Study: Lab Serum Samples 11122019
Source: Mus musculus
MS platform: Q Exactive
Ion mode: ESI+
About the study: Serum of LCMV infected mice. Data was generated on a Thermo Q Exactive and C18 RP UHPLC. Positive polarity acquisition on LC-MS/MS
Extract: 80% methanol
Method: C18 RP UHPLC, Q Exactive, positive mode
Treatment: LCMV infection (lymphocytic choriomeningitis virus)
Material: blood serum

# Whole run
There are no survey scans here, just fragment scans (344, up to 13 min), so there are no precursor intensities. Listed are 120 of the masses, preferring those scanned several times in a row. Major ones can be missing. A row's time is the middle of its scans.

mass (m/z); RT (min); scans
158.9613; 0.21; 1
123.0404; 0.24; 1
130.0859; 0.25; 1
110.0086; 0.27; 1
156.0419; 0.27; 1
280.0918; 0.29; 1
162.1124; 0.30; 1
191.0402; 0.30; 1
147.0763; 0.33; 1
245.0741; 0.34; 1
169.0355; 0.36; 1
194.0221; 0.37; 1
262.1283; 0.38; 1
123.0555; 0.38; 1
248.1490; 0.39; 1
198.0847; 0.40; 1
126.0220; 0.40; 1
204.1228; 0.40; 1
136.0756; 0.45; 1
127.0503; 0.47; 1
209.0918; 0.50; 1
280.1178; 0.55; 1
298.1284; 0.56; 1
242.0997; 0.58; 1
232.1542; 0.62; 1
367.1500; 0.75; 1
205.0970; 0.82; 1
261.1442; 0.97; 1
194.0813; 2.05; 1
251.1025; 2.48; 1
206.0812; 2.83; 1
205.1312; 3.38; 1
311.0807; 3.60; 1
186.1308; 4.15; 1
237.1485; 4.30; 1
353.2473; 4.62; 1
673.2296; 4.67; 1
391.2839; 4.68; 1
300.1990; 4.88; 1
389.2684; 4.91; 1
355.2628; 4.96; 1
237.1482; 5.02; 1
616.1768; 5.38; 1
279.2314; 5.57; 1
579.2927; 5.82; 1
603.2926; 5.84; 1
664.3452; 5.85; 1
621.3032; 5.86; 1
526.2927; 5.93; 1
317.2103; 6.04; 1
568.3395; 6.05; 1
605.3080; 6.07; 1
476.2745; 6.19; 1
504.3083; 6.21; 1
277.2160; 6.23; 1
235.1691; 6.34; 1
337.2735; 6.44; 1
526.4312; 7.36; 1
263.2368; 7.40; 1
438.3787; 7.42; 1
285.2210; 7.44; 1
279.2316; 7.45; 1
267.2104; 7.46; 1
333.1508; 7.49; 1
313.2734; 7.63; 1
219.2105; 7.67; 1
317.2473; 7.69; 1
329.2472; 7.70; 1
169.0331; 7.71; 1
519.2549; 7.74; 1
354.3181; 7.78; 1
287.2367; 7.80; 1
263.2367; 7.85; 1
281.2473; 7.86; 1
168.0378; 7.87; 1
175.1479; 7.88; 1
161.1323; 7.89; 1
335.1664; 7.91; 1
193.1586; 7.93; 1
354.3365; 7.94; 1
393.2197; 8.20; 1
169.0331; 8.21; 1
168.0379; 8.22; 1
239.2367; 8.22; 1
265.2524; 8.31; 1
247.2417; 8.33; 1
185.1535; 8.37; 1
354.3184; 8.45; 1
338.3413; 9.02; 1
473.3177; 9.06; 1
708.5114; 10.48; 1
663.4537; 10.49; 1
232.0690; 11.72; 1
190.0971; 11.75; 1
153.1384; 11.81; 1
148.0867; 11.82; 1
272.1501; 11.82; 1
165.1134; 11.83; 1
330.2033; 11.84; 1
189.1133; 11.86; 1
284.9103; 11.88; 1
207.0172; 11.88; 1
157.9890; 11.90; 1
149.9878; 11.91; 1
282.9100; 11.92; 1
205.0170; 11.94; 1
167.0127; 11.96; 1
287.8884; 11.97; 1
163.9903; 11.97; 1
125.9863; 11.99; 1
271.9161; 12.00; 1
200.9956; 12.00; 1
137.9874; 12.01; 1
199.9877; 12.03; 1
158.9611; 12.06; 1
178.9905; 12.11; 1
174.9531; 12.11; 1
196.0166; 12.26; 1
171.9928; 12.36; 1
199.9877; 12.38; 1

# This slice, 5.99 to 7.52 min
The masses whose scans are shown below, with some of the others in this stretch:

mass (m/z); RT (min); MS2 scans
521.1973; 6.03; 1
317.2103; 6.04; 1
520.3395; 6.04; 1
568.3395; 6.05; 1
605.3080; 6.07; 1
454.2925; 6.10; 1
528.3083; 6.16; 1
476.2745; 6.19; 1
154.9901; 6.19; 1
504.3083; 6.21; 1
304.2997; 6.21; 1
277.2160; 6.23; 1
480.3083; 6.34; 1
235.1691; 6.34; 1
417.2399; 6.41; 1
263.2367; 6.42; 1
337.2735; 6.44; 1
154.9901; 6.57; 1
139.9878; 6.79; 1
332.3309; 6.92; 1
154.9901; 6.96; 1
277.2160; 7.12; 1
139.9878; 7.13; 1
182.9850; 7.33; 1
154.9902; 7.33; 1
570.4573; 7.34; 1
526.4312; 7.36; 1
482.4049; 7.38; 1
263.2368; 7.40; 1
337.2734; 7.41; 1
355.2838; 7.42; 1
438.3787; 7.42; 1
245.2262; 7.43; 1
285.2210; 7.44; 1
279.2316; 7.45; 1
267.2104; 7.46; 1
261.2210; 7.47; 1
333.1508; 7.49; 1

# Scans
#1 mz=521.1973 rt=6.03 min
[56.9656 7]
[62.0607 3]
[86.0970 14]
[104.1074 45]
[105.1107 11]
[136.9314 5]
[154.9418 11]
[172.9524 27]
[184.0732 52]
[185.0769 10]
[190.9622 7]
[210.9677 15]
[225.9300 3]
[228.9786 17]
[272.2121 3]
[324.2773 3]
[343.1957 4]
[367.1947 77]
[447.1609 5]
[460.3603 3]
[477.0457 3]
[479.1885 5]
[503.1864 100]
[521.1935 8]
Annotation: Fragments with one fitting formula: 104.1074 C5H14NO+, 86.0970 C5H12N+.

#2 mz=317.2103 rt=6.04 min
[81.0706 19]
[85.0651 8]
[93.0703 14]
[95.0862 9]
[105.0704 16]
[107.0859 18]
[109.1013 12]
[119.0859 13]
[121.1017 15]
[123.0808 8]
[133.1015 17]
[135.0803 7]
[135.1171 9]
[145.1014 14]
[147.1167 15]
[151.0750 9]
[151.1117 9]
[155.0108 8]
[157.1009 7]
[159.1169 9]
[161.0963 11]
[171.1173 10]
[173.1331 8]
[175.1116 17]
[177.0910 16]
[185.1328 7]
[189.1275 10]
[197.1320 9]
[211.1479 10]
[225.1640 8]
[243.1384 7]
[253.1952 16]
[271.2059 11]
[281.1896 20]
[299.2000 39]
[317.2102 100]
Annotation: Tentatively CC1=CCCC2(C)OC2CCC(C)=CC2OC(=O)C(C)=C2CC1 or a related isomer (C20H28O3, [M+H]+). (p = 0.57).
Peak formulas, by exact mass: m/z 81.0706 C6H9+; m/z 85.0651 C5H9O+; m/z 93.0703 C7H9+; m/z 95.0862 C7H11+; m/z 105.0704 C8H9+; m/z 107.0859 C8H11+; m/z 109.1013 C8H13+; m/z 119.0859 C9H11+; m/z 121.1017 C9H13+; m/z 123.0808 C8H11O+; m/z 133.1015 C10H13+; m/z 135.0803 C9H11O+; m/z 135.1171 C10H15+; m/z 145.1014 C11H13+; m/z 147.1167 C11H15+; m/z 151.0750 C9H11O2+; m/z 151.1117 C10H15O+; m/z 157.1009 C12H13+; m/z 159.1169 C12H15+; m/z 161.0963 C11H13O+; m/z 171.1173 C13H15+; m/z 173.1331 C13H17+; m/z 175.1116 C12H15O+; m/z 177.0910 C11H13O2+; m/z 185.1328 C14H17+; m/z 189.1275 C13H17O+; m/z 197.1320 C15H17+; m/z 211.1479 C16H19+; m/z 225.1640 C17H21+; m/z 243.1384 C16H19O2+; m/z 253.1952 C19H25+; m/z 271.2059 C19H27O+; m/z 281.1896 C20H25O+; m/z 299.2000 C20H27O2+; m/z 317.2102 C20H29O3+ precursor
Structure candidates for C20H28O3 [M+H]+, most likely first: 0.48 CC1=CCCC2(C)OC2CCC(C)=CC2OC(=O)C(C)=C2CC1; 0.07 isosarcophine, CC1=CC2OC(=O)C(C)=C2CCC2(C)OC2CCC(C)=CCC1; 0.06 CC1=CC2OC(=O)C(C)=C2CCC2(C)CCC=C(C)C(CC1)O2; 0.04 C=C1CCC2OC2(C)CC2OC(=O)C(C)=C3CCC(C)(CC1)C32; 0.04 iso-sarcophinone, CC1=CC2OC(=O)C(C)=C2CCC(C)=CCCC(C)C(=O)CC1; 0.31 none of these

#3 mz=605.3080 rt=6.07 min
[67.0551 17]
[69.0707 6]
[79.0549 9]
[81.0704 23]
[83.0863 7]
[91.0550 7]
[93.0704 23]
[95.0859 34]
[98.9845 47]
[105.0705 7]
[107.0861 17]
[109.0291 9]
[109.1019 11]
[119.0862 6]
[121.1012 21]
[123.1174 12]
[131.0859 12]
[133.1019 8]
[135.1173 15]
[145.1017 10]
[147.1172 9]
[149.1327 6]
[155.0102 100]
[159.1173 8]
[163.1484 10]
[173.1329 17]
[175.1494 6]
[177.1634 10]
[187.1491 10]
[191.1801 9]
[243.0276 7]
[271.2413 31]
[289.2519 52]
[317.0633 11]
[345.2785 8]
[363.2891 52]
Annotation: Ion formula probably C29H50O11P+. (p = 0.71).
Peak formulas, by exact mass: m/z 67.0551 C5H7+; m/z 69.0707 C5H9+; m/z 79.0549 C6H7+; m/z 81.0704 C6H9+; m/z 83.0863 C6H11+; m/z 91.0550 C7H7+; m/z 93.0704 C7H9+; m/z 95.0859 C7H11+; m/z 98.9845 H4O4P+; m/z 105.0705 C8H9+; m/z 107.0861 C8H11+; m/z 109.0291 C6H5O2+; m/z 109.1019 C8H13+; m/z 119.0862 C9H11+; m/z 121.1012 C9H13+; m/z 123.1174 C9H15+; m/z 131.0859 C10H11+; m/z 133.1019 C10H13+; m/z 135.1173 C10H15+; m/z 145.1017 C11H13+; m/z 147.1172 C11H15+; m/z 149.1327 C11H17+; m/z 155.0102 C3H8O5P+; m/z 159.1173 C12H15+; m/z 163.1484 C12H19+; m/z 173.1329 C13H17+; m/z 177.1634 C13H21+; m/z 187.1491 C14H19+; m/z 191.1801 C14H23+; m/z 243.0276 C6H12O8P+; m/z 317.0633 C9H18O10P+; m/z 345.2785 C23H37O2+; m/z 363.2891 C23H39O3+

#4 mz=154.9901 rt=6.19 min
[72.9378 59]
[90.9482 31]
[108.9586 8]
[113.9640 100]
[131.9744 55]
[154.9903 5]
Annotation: Reads as inorganic or metal-containing ion. (p = 0.80)

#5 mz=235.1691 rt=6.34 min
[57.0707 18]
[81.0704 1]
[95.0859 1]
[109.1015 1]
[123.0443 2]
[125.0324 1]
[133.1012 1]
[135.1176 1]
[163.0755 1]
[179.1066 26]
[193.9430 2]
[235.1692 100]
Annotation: [M+H]+ of C15H22O2, probably 3,5-Ditert-butyl-4-hydroxybenzaldehyde, CC(C)(C)c1cc(C=O)cc(C(C)(C)C)c1O. (p = 0.88).
Peak formulas, by exact mass: m/z 57.0707 C4H9+ (piece *C(C)(C)C); m/z 81.0704 C6H9+; m/z 95.0859 C7H11+; m/z 109.1015 C8H13+; m/z 123.0443 C7H7O2+; m/z 179.1066 C11H15O2+ (piece *c1cc(C=O)cc(C(C)(C)C)c1O); m/z 235.1692 C15H23O2+ precursor
Structure candidates for C15H22O2 [M+H]+, most likely first: 0.88 3,5-Ditert-butyl-4-hydroxybenzaldehyde, CC(C)(C)c1cc(C=O)cc(C(C)(C)C)c1O; 0.06 3,5-Di-tert-butylsalicylaldehyde, CC(C)(C)c1cc(C=O)c(O)c(C(C)(C)C)c1; 0.06 none of these

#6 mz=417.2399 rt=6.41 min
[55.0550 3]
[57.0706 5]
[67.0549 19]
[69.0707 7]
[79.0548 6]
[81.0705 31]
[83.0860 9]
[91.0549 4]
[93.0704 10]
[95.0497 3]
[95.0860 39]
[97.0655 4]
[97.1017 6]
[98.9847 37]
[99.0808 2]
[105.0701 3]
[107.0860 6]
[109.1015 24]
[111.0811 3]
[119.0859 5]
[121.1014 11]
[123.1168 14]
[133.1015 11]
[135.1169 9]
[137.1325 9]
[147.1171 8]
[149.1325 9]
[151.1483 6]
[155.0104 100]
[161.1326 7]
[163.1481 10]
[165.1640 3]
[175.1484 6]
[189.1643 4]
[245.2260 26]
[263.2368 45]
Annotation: Ion formula probably C21H38O6P+. (p = 0.64).
Peak formulas, by exact mass: m/z 57.0706 C4H9+; m/z 67.0549 C5H7+; m/z 69.0707 C5H9+; m/z 79.0548 C6H7+; m/z 81.0705 C6H9+; m/z 83.0860 C6H11+; m/z 91.0549 C7H7+; m/z 93.0704 C7H9+; m/z 95.0860 C7H11+; m/z 97.1017 C7H13+; m/z 98.9847 H4O4P+; m/z 107.0860 C8H11+; m/z 109.1015 C8H13+; m/z 119.0859 C9H11+; m/z 121.1014 C9H13+; m/z 123.1168 C9H15+; m/z 133.1015 C10H13+; m/z 135.1169 C10H15+; m/z 137.1325 C10H17+; m/z 147.1171 C11H15+; m/z 149.1325 C11H17+; m/z 151.1483 C11H19+; m/z 155.0104 C3H8O5P+; m/z 161.1326 C12H17+; m/z 163.1481 C12H19+; m/z 175.1484 C13H19+; m/z 245.2260 C18H29+; m/z 263.2368 C18H31O+
Structure candidates for C21H37O6P [M+H]+, most likely first: 0.43 CPA(18:2(9Z,12Z)/0:0), CCCCCC=CCC=CCCCCCCCC(=O)OCC1COP(=O)(O)O1; 0.57 none of these

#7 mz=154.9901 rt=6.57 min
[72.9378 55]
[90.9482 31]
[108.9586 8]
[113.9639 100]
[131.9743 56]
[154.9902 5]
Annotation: Reads as inorganic or metal-containing ion. (p = 0.80)

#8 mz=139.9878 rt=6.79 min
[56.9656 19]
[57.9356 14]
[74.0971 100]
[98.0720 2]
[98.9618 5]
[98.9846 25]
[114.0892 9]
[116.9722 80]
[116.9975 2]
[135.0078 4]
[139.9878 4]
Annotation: Reads as inorganic or metal-containing ion. A better scan would help confirm this. (p = 0.78)

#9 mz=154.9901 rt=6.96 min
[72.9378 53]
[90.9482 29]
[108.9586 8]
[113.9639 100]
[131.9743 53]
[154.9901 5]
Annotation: Reads as inorganic or metal-containing ion. (p = 0.80)

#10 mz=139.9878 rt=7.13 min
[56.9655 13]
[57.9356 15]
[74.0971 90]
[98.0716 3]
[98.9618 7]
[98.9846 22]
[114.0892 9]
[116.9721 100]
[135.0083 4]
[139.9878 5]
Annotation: Reads as inorganic or metal-containing ion. A better scan would help confirm this. (p = 0.78)

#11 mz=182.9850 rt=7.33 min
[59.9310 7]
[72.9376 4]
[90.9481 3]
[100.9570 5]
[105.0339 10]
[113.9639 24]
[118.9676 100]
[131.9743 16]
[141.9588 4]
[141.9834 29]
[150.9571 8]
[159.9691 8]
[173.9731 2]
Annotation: Reads as inorganic or metal-containing ion. (p = 0.80)

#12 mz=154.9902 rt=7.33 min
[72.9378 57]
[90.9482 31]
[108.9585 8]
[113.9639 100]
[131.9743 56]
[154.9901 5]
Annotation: Reads as inorganic or metal-containing ion. (p = 0.80)

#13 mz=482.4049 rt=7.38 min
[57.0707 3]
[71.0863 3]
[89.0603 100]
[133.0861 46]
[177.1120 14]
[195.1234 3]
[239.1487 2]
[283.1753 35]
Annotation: Likely formula C25H52O7 ([M+NH4]+, ion C25H56NO7+). (p = 0.89).
Peak formulas, by exact mass: m/z 283.1753 C12H27O7+
Structure candidates for C25H52O7 [M+NH4]+, most likely first: 0.27 CCCCCCCCCCCCCOCCOCCOCCOCCOCCOCCO; 0.08 CCCCCCCCCCCC(C)OCCOCCOCCOCCOCCOCCO (in silico); 0.65 none of these

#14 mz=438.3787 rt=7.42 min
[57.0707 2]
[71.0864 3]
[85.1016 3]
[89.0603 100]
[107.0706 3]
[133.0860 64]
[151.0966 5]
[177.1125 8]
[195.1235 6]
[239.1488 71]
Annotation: Likely formula C23H48O6 ([M+NH4]+, ion C23H52NO6+). (p = 0.89). Class: Organooxygen compounds.
Peak formulas, by exact mass: m/z 151.0966 C6H15O4+; m/z 195.1235 C8H19O5+; m/z 239.1488 C10H23O6+
Structure candidates for C23H48O6 [M+NH4]+, most likely first: 0.20 2-[2-[2-[2-(2-tridecoxyethoxy)ethoxy]ethoxy]ethoxy]ethanol, CCCCCCCCCCCCCOCCOCCOCCOCCOCCO; 0.11 CCCCCCCCCCCC(C)OCCOCCOCCOCCOCCO (in silico); 0.69 none of these

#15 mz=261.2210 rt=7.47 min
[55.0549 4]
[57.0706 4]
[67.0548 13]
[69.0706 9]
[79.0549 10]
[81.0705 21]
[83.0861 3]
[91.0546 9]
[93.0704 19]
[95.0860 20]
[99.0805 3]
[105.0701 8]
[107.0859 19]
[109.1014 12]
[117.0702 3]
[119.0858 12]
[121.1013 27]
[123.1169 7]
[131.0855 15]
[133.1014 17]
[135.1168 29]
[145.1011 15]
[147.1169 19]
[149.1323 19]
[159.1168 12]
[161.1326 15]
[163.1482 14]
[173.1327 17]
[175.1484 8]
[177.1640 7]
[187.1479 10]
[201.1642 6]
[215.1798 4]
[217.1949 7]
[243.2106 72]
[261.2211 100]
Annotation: Tentatively the lipid FA 18:3 (C18H30O2, [M+H-H2O]+). (p = 0.54).
Peak formulas, by exact mass: m/z 55.0549 C4H7+; m/z 57.0706 C4H9+; m/z 67.0548 C5H7+; m/z 69.0706 C5H9+; m/z 79.0549 C6H7+; m/z 81.0705 C6H9+; m/z 83.0861 C6H11+; m/z 91.0546 C7H7+; m/z 93.0704 C7H9+; m/z 95.0860 C7H11+; m/z 99.0805 C6H11O+; m/z 105.0701 C8H9+; m/z 107.0859 C8H11+; m/z 109.1014 C8H13+; m/z 117.0702 C9H9+; m/z 119.0858 C9H11+; m/z 121.1013 C9H13+; m/z 123.1169 C9H15+; m/z 131.0855 C10H11+; m/z 133.1014 C10H13+; m/z 135.1168 C10H15+; m/z 145.1011 C11H13+; m/z 147.1169 C11H15+; m/z 149.1323 C11H17+; m/z 159.1168 C12H15+; m/z 161.1326 C12H17+; m/z 163.1482 C12H19+; m/z 173.1327 C13H17+; m/z 175.1484 C13H19+; m/z 177.1640 C13H21+; m/z 187.1479 C14H19+; m/z 201.1642 C15H21+; m/z 215.1798 C16H23+; m/z 217.1949 C16H25+; m/z 243.2106 C18H27+; m/z 261.2211 C18H29O+ precursor

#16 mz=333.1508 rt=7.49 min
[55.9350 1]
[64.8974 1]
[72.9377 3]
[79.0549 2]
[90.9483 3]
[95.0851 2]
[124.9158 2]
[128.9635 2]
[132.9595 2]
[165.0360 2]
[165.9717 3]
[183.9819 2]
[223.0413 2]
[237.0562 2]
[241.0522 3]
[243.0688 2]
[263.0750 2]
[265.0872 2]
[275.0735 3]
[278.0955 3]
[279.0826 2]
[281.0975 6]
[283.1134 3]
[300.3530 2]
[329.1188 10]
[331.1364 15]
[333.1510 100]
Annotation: Reads as iron adduct ion (FeC16H27N3O+). A better scan would help confirm this. (p = 0.63)

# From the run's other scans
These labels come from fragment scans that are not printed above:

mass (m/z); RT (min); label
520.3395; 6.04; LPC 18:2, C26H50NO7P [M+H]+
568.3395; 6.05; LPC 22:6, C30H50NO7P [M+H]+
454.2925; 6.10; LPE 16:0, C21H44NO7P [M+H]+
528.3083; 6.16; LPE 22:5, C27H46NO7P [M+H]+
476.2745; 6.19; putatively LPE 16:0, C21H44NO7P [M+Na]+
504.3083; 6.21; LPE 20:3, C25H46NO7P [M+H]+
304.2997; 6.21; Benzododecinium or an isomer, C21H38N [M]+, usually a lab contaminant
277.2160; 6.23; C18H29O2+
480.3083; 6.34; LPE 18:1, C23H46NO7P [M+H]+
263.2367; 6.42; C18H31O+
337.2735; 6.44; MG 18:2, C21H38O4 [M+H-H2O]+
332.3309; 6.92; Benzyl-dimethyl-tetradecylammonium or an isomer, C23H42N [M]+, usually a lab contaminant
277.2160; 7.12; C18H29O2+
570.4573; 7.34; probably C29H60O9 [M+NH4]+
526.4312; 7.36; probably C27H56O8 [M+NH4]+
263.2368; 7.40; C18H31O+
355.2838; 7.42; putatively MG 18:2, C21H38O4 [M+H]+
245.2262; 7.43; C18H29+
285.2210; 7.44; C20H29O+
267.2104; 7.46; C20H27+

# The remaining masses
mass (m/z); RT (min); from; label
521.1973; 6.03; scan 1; no label
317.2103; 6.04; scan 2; tentatively CC1=CCCC2(C)OC2CCC(C)=CC2OC(=O)C(C)=C2CC1 or an isomer, C20H28O3 [M+H]+
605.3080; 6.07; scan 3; tentatively C29H50O11P+
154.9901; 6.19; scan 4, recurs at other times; probably an inorganic or metal-containing ion (perhaps background, or a peak's tail)
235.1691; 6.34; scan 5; likely 3,5-Ditert-butyl-4-hydroxybenzaldehyde, C15H22O2 [M+H]+, usually a lab contaminant
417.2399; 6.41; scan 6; tentatively C21H38O6P+
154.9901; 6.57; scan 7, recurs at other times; probably an inorganic or metal-containing ion (perhaps background, or a peak's tail)
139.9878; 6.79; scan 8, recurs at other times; probably an inorganic or metal-containing ion (perhaps background, or a peak's tail)
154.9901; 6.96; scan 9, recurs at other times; probably an inorganic or metal-containing ion (perhaps background, or a peak's tail)
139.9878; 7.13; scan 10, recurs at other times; probably an inorganic or metal-containing ion (perhaps background, or a peak's tail)
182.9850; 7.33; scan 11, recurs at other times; probably an inorganic or metal-containing ion (perhaps background, or a peak's tail)
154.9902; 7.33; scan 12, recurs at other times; probably an inorganic or metal-containing ion (perhaps background, or a peak's tail)
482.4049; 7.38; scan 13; probably C25H52O7 [M+NH4]+
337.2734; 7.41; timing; probably [M+H-H2O]+ of the molecule that gives 355.2838 (putatively MG 18:2)
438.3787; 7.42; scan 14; probably C23H48O6 [M+NH4]+
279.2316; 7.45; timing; probably [M+H]+ of the molecule that gives 261.2210 (tentatively FA 18:3)
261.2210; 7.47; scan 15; tentatively FA 18:3, C18H30O2 [M+H-H2O]+
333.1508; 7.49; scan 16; probably an iron adduct ion

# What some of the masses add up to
- At 7.42 min, 2 masses probably come from one molecule, putatively MG 18:2 (C21H38O4): 355.2838 [M+H]+ and 337.2734 [M+H-H2O]+.
- At 7.47 min, 2 masses probably come from one molecule, tentatively FA 18:3 (C18H30O2): 261.2210 [M+H-H2O]+ and 279.2316 [M+H]+.